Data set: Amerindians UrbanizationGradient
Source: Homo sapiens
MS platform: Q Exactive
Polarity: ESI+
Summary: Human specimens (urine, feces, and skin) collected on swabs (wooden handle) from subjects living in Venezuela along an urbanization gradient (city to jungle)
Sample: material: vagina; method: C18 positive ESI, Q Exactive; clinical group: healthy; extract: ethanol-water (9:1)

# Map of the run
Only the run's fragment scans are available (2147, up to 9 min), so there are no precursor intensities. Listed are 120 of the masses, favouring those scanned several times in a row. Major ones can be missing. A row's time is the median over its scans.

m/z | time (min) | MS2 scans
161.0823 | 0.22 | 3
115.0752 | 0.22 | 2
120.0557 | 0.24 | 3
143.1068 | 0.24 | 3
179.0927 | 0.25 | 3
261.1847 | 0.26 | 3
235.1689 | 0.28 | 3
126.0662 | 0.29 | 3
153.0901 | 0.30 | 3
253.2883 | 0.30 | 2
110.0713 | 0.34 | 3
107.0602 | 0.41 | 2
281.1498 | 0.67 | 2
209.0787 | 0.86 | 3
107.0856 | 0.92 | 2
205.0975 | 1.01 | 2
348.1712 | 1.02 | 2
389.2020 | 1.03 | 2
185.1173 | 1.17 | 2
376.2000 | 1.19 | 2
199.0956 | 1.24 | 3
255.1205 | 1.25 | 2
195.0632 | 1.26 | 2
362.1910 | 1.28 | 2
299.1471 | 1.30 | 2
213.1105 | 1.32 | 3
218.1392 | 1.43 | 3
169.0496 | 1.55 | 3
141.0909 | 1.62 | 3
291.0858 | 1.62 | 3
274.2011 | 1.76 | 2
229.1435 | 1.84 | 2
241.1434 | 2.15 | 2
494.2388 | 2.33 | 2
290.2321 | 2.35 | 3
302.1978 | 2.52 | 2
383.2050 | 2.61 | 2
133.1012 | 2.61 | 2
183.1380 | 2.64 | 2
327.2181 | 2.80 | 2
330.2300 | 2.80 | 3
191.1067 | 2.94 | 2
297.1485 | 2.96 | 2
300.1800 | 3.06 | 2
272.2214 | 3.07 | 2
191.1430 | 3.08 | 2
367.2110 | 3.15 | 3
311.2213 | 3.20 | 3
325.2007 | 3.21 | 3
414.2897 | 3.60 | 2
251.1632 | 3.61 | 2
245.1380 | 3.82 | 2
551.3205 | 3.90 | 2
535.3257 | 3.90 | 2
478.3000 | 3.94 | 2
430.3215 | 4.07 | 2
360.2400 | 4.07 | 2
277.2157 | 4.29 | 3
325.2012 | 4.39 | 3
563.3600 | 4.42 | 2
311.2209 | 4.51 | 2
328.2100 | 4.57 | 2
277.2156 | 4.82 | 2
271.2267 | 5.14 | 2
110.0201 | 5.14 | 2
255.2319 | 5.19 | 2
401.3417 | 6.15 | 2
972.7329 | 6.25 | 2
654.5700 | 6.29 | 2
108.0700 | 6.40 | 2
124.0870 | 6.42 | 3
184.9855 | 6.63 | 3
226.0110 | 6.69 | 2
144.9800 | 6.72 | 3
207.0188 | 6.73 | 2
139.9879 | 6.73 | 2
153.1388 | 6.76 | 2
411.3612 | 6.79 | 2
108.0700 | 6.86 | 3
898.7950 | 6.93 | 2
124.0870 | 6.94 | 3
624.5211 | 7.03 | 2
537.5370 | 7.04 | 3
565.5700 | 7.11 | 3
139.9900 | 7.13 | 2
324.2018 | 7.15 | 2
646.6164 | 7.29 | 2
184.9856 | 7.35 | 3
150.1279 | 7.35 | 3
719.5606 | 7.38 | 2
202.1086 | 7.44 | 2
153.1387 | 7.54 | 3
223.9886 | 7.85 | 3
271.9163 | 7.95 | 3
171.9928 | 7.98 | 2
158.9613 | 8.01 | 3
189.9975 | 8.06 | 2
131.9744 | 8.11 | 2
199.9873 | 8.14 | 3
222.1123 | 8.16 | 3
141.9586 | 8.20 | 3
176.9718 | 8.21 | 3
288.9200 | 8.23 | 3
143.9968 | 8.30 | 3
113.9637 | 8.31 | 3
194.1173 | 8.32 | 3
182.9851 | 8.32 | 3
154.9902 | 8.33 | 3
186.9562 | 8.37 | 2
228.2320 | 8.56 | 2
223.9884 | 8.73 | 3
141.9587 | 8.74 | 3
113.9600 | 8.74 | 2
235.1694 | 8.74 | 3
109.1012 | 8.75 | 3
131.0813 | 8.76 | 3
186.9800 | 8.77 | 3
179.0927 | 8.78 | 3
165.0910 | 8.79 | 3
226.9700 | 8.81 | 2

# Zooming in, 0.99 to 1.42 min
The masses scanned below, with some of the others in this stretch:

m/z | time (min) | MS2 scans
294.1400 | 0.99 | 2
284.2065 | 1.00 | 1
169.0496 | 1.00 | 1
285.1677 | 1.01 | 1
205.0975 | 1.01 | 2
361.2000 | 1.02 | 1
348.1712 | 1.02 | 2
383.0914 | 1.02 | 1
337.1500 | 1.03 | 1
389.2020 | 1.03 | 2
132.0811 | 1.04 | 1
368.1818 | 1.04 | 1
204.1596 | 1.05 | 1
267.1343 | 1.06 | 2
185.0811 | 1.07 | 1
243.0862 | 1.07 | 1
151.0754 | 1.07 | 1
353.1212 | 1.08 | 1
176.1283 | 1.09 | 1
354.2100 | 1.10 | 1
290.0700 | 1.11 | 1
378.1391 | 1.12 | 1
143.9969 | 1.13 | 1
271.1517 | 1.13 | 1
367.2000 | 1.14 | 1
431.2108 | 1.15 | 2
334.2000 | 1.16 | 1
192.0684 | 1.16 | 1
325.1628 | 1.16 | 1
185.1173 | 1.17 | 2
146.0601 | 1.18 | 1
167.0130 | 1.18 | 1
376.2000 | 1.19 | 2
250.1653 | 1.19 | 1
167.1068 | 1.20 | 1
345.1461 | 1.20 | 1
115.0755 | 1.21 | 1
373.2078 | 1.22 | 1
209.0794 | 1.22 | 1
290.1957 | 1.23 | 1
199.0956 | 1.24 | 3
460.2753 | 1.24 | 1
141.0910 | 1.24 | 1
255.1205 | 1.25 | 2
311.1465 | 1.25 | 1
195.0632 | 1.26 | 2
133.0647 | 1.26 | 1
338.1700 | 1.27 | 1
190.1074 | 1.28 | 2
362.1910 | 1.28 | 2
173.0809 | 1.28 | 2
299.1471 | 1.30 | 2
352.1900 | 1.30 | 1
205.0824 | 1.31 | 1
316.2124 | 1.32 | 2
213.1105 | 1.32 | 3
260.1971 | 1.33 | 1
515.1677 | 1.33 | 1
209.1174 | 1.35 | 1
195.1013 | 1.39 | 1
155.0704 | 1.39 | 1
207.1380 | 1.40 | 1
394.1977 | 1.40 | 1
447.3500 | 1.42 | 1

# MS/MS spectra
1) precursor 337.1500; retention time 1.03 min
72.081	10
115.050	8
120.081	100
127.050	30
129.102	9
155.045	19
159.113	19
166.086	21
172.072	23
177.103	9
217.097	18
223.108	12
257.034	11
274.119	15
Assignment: Ion C15H21N4O5+, likely [M+H]+ of C15H20N4O5; structure open.
Peaks: 72.081 C4H10N+; 115.050 C4H7N2O2+; 120.081 C8H10N+; 127.050 C5H7N2O2+; 129.102 C6H13N2O+; 155.045 C6H7N2O3+; 159.113 C7H15N2O2+; 166.086 C9H12NO2+; 172.072 C6H10N3O3+; 177.103 C10H13N2O+; 217.097 C12H13N2O2+; 223.108 C11H15N2O3+; 274.119 C14H16N3O3+ (loss of CH5NO2)

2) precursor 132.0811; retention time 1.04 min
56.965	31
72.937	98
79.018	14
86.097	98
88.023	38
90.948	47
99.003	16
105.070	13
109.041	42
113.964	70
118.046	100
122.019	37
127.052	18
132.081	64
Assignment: Ion formula probably C9H10N+. This scan alone may not settle the call. Much of the strong signal is not assigned to this ion.

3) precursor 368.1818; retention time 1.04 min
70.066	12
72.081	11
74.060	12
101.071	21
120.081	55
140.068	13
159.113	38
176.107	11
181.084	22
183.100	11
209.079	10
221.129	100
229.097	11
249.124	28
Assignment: [M+H]+ of C17H25N3O6; a weak lead is Thr-Phe-Thr, CC(O)C(N)C(=O)NC(Cc1ccccc1)C(=O)NC(C(=O)O)C(C)O or something close to it.
Peaks: 70.066 C4H8N+; 72.081 C4H10N+; 74.060 C3H8NO+; 101.071 C4H9N2O+; 120.081 C8H10N+; 159.113 C7H15N2O2+; 176.107 C11H14NO+; 183.100 C8H13N3O2+•; 209.079 C9H11N3O3+•; 221.129 C12H17N2O2+; 249.124 C13H17N2O3+

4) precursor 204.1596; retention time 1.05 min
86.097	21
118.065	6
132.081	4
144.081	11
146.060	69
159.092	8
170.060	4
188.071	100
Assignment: Ion formula C10H22NO3+; adduct and structure open. This scan alone may not settle the call. Much of the strong signal is not assigned to this ion.

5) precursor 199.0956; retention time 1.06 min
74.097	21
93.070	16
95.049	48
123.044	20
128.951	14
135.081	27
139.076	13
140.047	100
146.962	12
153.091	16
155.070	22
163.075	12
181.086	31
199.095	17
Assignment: Ion C10H15O4+, likely [M+H]+ of C10H14O4; structure open. This scan alone may not settle the call.
Peaks: 93.070 C7H9+; 95.049 C6H7O+; 123.044 C7H7O2+ (loss of C3H8O2); 135.081 C9H11O+ (loss of CH2O2 + H2O); 139.076 C8H11O2+ (loss of C2H4O2); 140.047 C7H8O3+•; 153.091 C9H13O2+ (loss of CH2O2); 155.070 C8H11O3+ (loss of C2H4O); 163.075 C10H11O2+ (loss of 2 H2O); 181.086 C10H13O3+ (loss of H2O); 199.095 precursor

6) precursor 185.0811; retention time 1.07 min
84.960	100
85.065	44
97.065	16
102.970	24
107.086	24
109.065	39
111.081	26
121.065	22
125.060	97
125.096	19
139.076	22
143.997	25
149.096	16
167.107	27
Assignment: Ion C9H13O4+, likely [M+H]+ of C9H12O4; structure open.
Peaks: 85.065 C5H9O+; 97.065 C6H9O+ (loss of C3H4O3); 107.086 C8H11+ (loss of CH2O4); 109.065 C7H9O+ (loss of C2H4O3); 111.081 C7H11O+ (loss of C2H2O3); 121.065 C8H9O+ (loss of CH2O2 + H2O); 125.060 C7H9O2+ (loss of C2H4O2); 139.076 C8H11O2+ (loss of CH2O2)

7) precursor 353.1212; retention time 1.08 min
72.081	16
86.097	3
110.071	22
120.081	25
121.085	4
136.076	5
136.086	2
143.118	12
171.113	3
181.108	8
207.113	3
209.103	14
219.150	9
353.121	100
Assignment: Low-mass fragments fit 120.081 C8H10N+, 86.097 C5H12N+, 72.081 C4H10N+.

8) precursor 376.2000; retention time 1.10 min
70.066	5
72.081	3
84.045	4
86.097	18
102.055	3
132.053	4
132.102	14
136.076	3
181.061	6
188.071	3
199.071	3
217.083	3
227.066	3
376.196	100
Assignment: Low-mass fragments fit 102.055 C4H8NO2+, 86.097 C5H12N+, 84.045 C4H6NO+, 72.081 C4H10N+, 70.066 C4H8N+.

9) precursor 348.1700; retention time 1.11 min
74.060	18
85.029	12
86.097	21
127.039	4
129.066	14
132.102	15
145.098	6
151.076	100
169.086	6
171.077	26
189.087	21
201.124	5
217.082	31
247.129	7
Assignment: Low-mass fragments fit 129.066 C5H9N2O2+, 86.097 C5H12N+, 85.029 C4H5O2+, 74.060 C3H8NO+.

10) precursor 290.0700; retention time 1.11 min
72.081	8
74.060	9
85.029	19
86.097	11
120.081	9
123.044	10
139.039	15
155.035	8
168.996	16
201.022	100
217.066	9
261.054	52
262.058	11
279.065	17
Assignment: Ion C11H16NO6S+, likely [M+H]+ of C11H15NO6S; structure open. This scan alone may not settle the call.
Peaks: 72.081 C4H10N+; 74.060 C3H8NO+; 85.029 C4H5O2+; 86.097 C5H12N+; 120.081 C8H10N+; 123.044 C7H7O2+; 139.039 C7H7O3+; 155.035 C7H7O4+; 168.996 C7H5O3S+; 201.022 C8H9O4S+ (loss of C3H7NO2)

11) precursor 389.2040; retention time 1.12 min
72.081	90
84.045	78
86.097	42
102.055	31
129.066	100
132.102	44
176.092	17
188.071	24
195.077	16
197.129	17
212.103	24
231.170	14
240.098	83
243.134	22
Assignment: Ion C16H29N4O7+, likely [M+H]+ of C16H28N4O7; structure open.
Peaks: 72.081 C4H10N+; 84.045 C4H6NO+; 86.097 C5H12N+; 102.055 C4H8NO2+; 129.066 C5H9N2O2+; 132.102 C6H14NO2+; 176.092 C7H14NO4+; 188.071 C11H10NO2+; 195.077 C9H11N2O3+; 197.129 C10H17N2O2+; 212.103 C9H14N3O3+; 231.170 C11H23N2O3+; 240.098 C10H14N3O4+; 243.134 C11H19N2O4+

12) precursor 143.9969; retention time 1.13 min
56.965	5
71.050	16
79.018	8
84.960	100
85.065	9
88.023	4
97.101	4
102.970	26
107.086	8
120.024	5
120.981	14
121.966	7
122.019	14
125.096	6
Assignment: Reads as calcium adduct ion (CaC3H6NO3+).

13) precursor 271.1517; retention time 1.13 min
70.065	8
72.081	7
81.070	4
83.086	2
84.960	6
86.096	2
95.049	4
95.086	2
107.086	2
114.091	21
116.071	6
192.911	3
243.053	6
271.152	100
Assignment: Low-mass fragments fit 107.086 C8H11+, 95.086 C7H11+, 86.096 C5H12N+, 83.086 C6H11+, 81.070 C6H9+, 72.081 C4H10N+, 70.065 C4H8N+.

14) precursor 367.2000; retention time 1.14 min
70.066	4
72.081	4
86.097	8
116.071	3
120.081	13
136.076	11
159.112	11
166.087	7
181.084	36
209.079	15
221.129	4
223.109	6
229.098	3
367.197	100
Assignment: Low-mass fragments fit 120.081 C8H10N+, 116.071 C5H10NO2+, 86.097 C5H12N+, 72.081 C4H10N+, 70.066 C4H8N+.

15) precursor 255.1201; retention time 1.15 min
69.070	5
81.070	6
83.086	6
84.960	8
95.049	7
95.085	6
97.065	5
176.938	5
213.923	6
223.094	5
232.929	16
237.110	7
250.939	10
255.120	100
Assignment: Losses from the precursor: H2O to 237.110, CH4O to 223.094. Low-mass fragments fit 95.085 C7H11+, 83.086 C6H11+, 81.070 C6H9+, 69.070 C5H9+.

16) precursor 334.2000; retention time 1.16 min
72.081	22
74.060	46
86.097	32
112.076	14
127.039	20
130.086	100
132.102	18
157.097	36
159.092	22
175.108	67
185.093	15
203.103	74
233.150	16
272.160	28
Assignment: [M+H]+ of C14H27N3O6; a weak lead is Thr-Thr-Leu, CC(C)CC(NC(=O)C(NC(=O)C(N)C(C)O)C(C)O)C(=O)O or something close to it.
Peaks: 72.081 C4H10N+; 74.060 C3H8NO+; 86.097 C5H12N+; 112.076 C6H10NO+; 127.039 C6H7O3+; 130.086 C6H12NO2+; 132.102 C6H14NO2+; 157.097 C7H13N2O2+; 159.092 C10H11N2+; 175.108 C7H15N2O3+; 185.093 C8H13N2O3+; 203.103 C8H15N2O4+; 233.150 C10H21N2O4+; 272.160 C12H22N3O4+ (loss of C2H6O2)
Candidates for C14H27N3O6 [M+H]+, with the chance of each: Thr-Thr-Leu, CC(C)CC(NC(=O)C(NC(=O)C(N)C(C)O)C(C)O)C(=O)O (0.15); Thr-Thr-Ile, CCC(C)C(NC(=O)C(NC(=O)C(N)C(C)O)C(C)O)C(=O)O (0.11); not listed (0.74)

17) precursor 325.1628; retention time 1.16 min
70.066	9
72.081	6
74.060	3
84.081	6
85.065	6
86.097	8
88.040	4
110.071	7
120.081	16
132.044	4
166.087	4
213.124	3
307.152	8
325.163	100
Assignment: Losses from the precursor: H2O to 307.152. Low-mass fragments fit 120.081 C8H10N+, 88.040 C3H6NO2+, 86.097 C5H12N+, 84.081 C5H10N+, 74.060 C3H8NO+, 72.081 C4H10N+, 70.066 C4H8N+. Tentative formulas, best first: C12H25N2O8+, score 0.10.

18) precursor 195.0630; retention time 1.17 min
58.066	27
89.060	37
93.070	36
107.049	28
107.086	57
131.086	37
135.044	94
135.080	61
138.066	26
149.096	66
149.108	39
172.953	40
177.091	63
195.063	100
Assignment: Low-mass fragments fit 93.070 C7H9+, 89.060 C4H9O2+, 58.066 C3H8N+.

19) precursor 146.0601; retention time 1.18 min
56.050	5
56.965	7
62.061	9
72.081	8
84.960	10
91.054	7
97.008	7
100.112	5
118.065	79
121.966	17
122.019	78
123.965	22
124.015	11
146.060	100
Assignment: Ion formula C9H8NO+; adduct and structure open.

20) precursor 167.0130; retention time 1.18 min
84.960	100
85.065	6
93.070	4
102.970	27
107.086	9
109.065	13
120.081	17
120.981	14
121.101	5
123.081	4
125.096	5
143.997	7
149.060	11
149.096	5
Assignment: Reads as calcium adduct ion (CaC5H7N2O2+). This scan alone may not settle the call.

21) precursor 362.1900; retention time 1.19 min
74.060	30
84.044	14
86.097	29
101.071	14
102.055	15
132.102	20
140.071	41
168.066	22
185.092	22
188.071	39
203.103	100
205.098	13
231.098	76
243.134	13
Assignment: Low-mass fragments fit 102.055 C4H8NO2+, 101.071 C4H9N2O+, 86.097 C5H12N+, 84.044 C4H6NO+, 74.060 C3H8NO+.

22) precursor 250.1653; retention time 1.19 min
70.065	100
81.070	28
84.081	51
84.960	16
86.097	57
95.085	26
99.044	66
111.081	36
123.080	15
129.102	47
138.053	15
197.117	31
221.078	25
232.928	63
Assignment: Ion formula probably C11H24NO5+. This ion alone may not settle the call.
Peaks: 70.065 C4H8N+; 81.070 C6H9+; 84.081 C5H10N+; 86.097 C5H12N+; 95.085 C7H11+; 99.044 C5H7O2+; 111.081 C7H11O+; 197.117 C11H17O3+ (loss of 2 H2O + NH3)

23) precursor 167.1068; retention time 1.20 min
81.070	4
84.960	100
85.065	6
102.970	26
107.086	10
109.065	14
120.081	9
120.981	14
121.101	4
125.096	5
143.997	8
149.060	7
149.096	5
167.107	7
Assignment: Ion C10H15O2+, likely [M+H]+ of C10H14O2; structure open. Much of the strong signal is not assigned to this ion.

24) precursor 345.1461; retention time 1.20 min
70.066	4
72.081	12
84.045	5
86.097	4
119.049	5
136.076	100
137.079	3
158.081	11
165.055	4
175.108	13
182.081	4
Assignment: C18H20N2O5, [M+H]+: Tyr-Tyr or an isomer (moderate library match). NC(Cc1ccc(O)cc1)C(O)=NC(Cc1ccc(O)cc1)C(=O)O.
Peaks: 119.049 C8H7O+; 136.076 C8H10NO+; 165.055 C9H9O3+; 182.081 C9H12NO3+

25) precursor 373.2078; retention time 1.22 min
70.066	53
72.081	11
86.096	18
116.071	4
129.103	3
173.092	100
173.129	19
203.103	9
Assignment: Ion C16H29N4O6+, likely [M+H]+ of C16H28N4O6; structure open.
Peaks: 70.066 C4H8N+; 72.081 C4H10N+; 86.096 C5H12N+; 173.092 C7H13N2O3+; 173.129 C8H17N2O2+; 203.103 C8H15N2O4+
Candidates for C16H28N4O6 [M+H]+, with the chance of each: CC(C)CC(NC(=O)C(N)CO)C(=O)N1CCCC1C(=O)NCC(=O)O (in silico) (0.06); CC(C)CC(N)C(=O)NC(CO)C(=O)N1CCCC1C(=O)NCC(=O)O (in silico) (0.04); CCC(C)C(NC(=O)C(N)CO)C(=O)N1CCCC1C(=O)NCC(=O)O (in silico) (0.04); not listed (0.86)

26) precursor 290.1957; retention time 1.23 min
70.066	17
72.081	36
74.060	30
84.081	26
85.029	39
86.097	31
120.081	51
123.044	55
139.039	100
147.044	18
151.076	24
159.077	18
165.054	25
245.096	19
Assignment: Low-mass fragments fit 120.081 C8H10N+, 86.097 C5H12N+, 85.029 C4H5O2+, 84.081 C5H10N+, 74.060 C3H8NO+, 72.081 C4H10N+, 70.066 C4H8N+.

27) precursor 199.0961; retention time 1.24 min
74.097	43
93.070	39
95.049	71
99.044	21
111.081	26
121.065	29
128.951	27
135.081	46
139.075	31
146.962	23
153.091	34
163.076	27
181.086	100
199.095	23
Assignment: Ion C10H15O4+, likely [M+H]+ of C10H14O4; structure open.
Peaks: 93.070 C7H9+; 95.049 C6H7O+; 99.044 C5H7O2+; 111.081 C7H11O+ (loss of C3H4O3); 121.065 C8H9O+ (loss of C2H6O3); 135.081 C9H11O+ (loss of CH2O2 + H2O); 139.075 C8H11O2+ (loss of C2H4O2); 153.091 C9H13O2+ (loss of CH2O2); 163.076 C10H11O2+ (loss of 2 H2O); 181.086 C10H13O3+ (loss of H2O); 199.095 precursor

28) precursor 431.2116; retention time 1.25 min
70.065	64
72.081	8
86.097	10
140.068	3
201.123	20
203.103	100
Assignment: Ion C18H31N4O8+, likely [M+H]+ of C18H30N4O8; structure open.
Peaks: 70.065 C4H8N+; 72.081 C4H10N+; 86.097 C5H12N+; 201.123 C9H17N2O3+; 203.103 C8H15N2O4+
Candidates for C18H30N4O8 [M+H]+, with the chance of each: CCC(C)C(NC(=O)C(N)CC(=O)O)C(=O)N1CCCC1C(=O)NC(CO)C(=O)O (in silico) (0.11); CC(C)CC(NC(=O)C(N)CC(=O)O)C(=O)N1CCCC1C(=O)NC(CO)C(=O)O (in silico) (0.06); not listed (0.83)

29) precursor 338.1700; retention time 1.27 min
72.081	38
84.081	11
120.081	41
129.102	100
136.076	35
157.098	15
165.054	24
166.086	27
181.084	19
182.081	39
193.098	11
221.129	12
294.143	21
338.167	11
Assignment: Ion C16H24N3O5+, likely [M+H]+ of C16H23N3O5; structure open.
Peaks: 72.081 C4H10N+; 84.081 C5H10N+; 120.081 C8H10N+; 129.102 C6H13N2O+; 136.076 C8H10NO+; 157.098 C7H13N2O2+; 165.054 C9H9O3+; 166.086 C9H12NO2+; 181.084 C8H11N3O2+•; 182.081 C9H12NO3+; 193.098 C10H13N2O2+; 221.129 C12H17N2O2+
Candidates for C16H23N3O5 [M+H]+, with the chance of each: Gly-Val-Tyr, CC(C)C(NC(=O)CN)C(=O)NC(Cc1ccc(O)cc1)C(=O)O (0.19); Val-Gly-Tyr, CC(C)C(N)C(=O)NCC(=O)NC(Cc1ccc(O)cc1)C(=O)O (0.04); not listed (0.77)

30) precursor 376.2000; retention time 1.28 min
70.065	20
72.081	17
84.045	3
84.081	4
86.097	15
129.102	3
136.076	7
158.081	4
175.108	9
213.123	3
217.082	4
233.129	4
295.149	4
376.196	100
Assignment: Low-mass fragments fit 86.097 C5H12N+, 84.081 C5H10N+, 84.045 C4H6NO+, 72.081 C4H10N+, 70.065 C4H8N+.

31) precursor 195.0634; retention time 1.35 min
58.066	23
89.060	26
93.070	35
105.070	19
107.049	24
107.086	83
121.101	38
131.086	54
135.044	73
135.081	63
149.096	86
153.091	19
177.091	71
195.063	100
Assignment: Low-mass fragments fit 105.070 C8H9+, 93.070 C7H9+, 89.060 C4H9O2+, 58.066 C3H8N+.

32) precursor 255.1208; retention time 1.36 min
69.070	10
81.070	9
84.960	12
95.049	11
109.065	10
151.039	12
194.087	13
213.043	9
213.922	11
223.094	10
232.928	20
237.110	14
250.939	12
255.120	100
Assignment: Losses from the precursor: H2O to 237.110, CH4O to 223.094. Low-mass fragments fit 81.070 C6H9+, 69.070 C5H9+.

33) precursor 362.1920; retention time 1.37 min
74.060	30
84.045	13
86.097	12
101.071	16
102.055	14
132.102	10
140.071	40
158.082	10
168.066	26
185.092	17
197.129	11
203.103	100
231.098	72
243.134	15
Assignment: Ion C15H28N3O7+, likely [M+H]+ of C15H27N3O7; structure open.
Peaks: 74.060 C3H8NO+; 84.045 C4H6NO+; 86.097 C5H12N+; 101.071 C4H9N2O+; 102.055 C4H8NO2+; 132.102 C6H14NO2+; 140.071 C7H10NO2+; 158.082 C7H12NO3+; 168.066 C8H10NO3+; 185.092 C8H13N2O3+; 197.129 C10H17N2O2+; 203.103 C8H15N2O4+; 231.098 C9H15N2O5+; 243.134 C11H19N2O4+
Candidates for C15H27N3O7 [M+H]+, with the chance of each: Thr-Glu-Leu, CC(C)CC(NC(=O)C(CCC(=O)O)NC(=O)C(N)C(C)O)C(=O)O (0.25); Thr-Glu-Ile, CCC(C)C(NC(=O)C(CCC(=O)O)NC(=O)C(N)C(C)O)C(=O)O (0.09); not listed (0.66)

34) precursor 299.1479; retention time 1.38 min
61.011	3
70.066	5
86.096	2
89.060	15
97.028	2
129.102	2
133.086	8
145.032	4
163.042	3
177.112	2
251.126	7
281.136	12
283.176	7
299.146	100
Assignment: Low-mass fragments fit 89.060 C4H9O2+, 86.096 C5H12N+, 70.066 C4H8N+.

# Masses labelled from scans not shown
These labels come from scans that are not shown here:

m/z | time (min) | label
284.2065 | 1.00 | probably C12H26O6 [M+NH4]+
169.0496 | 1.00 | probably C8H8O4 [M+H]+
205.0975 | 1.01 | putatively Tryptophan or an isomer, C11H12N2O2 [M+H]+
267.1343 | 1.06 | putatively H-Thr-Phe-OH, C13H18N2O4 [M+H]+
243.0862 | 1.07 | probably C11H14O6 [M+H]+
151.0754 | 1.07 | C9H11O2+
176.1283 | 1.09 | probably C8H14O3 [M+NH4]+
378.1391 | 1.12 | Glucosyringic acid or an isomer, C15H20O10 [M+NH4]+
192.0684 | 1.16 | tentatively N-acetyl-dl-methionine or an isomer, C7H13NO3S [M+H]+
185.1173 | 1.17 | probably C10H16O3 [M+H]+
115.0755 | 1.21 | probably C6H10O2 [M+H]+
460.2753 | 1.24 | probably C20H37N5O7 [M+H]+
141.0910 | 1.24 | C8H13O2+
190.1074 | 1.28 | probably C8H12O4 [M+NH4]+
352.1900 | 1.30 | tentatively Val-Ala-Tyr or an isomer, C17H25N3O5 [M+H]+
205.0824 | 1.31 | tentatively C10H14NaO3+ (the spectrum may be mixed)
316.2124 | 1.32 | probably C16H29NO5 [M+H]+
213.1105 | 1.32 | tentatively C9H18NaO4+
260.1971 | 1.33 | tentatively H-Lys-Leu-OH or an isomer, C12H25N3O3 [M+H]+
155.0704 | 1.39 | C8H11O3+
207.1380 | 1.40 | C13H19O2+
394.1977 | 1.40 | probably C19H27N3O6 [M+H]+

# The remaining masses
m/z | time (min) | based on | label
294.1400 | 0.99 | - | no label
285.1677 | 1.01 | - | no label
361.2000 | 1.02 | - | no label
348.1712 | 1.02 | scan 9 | no label
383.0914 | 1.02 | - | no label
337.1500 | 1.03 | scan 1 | probably C15H20N4O5 [M+H]+
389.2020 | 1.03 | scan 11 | probably C16H28N4O7 [M+H]+
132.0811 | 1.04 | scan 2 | tentatively C9H10N+ (the spectrum may be mixed)
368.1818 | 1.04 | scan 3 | tentatively Thr-Phe-Thr or an isomer, C17H25N3O6 [M+H]+
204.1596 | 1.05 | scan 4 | probably C10H22NO3+ (the spectrum may be mixed)
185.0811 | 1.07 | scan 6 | probably C9H12O4 [M+H]+
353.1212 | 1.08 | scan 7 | no label
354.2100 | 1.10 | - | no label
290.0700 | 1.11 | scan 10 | probably C11H15NO6S [M+H]+
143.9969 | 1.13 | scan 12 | probably a calcium adduct ion
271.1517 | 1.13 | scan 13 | no label
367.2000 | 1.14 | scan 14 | no label
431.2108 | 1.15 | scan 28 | probably C18H30N4O8 [M+H]+
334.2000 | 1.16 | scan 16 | tentatively Thr-Thr-Leu or an isomer, C14H27N3O6 [M+H]+
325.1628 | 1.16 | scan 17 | no label
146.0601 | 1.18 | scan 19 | probably C9H8NO+
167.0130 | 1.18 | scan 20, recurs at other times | probably a calcium adduct ion (perhaps background, or a peak's tail)
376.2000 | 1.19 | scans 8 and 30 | no label
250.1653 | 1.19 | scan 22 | tentatively C11H24NO5+
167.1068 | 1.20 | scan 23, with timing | probably [M+H-H2O]+ of the molecule that gives 185.1173 (C10H16O3)
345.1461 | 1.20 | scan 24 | tentatively Tyr-Tyr or an isomer, C18H20N2O5 [M+H]+
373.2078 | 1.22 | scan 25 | probably C16H28N4O6 [M+H]+
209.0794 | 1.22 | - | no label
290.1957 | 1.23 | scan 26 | no label
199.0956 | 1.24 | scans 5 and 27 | probably C10H14O4 [M+H]+
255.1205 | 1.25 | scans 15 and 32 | no label
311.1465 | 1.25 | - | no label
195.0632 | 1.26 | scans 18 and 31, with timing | probably [M+Na]+ of the molecule that gives 190.1074 (C8H12O4)
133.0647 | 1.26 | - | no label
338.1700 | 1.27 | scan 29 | probably C16H23N3O5 [M+H]+
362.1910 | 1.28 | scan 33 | probably C15H27N3O7 [M+H]+
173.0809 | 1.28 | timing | probably [M+H]+ of the molecule that gives 190.1074 (C8H12O4)
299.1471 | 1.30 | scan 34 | no label
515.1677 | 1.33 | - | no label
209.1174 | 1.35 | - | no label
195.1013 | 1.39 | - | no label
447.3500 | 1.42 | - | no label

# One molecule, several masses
- At 1.17 min, 2 masses probably come from one molecule, C10H16O3: 185.1173 [M+H]+ and 167.1068 [M+H-H2O]+.
- At 1.28 min, 3 masses probably come from one molecule, C8H12O4: 190.1074 [M+NH4]+, 173.0809 [M+H]+ and 195.0632 [M+Na]+.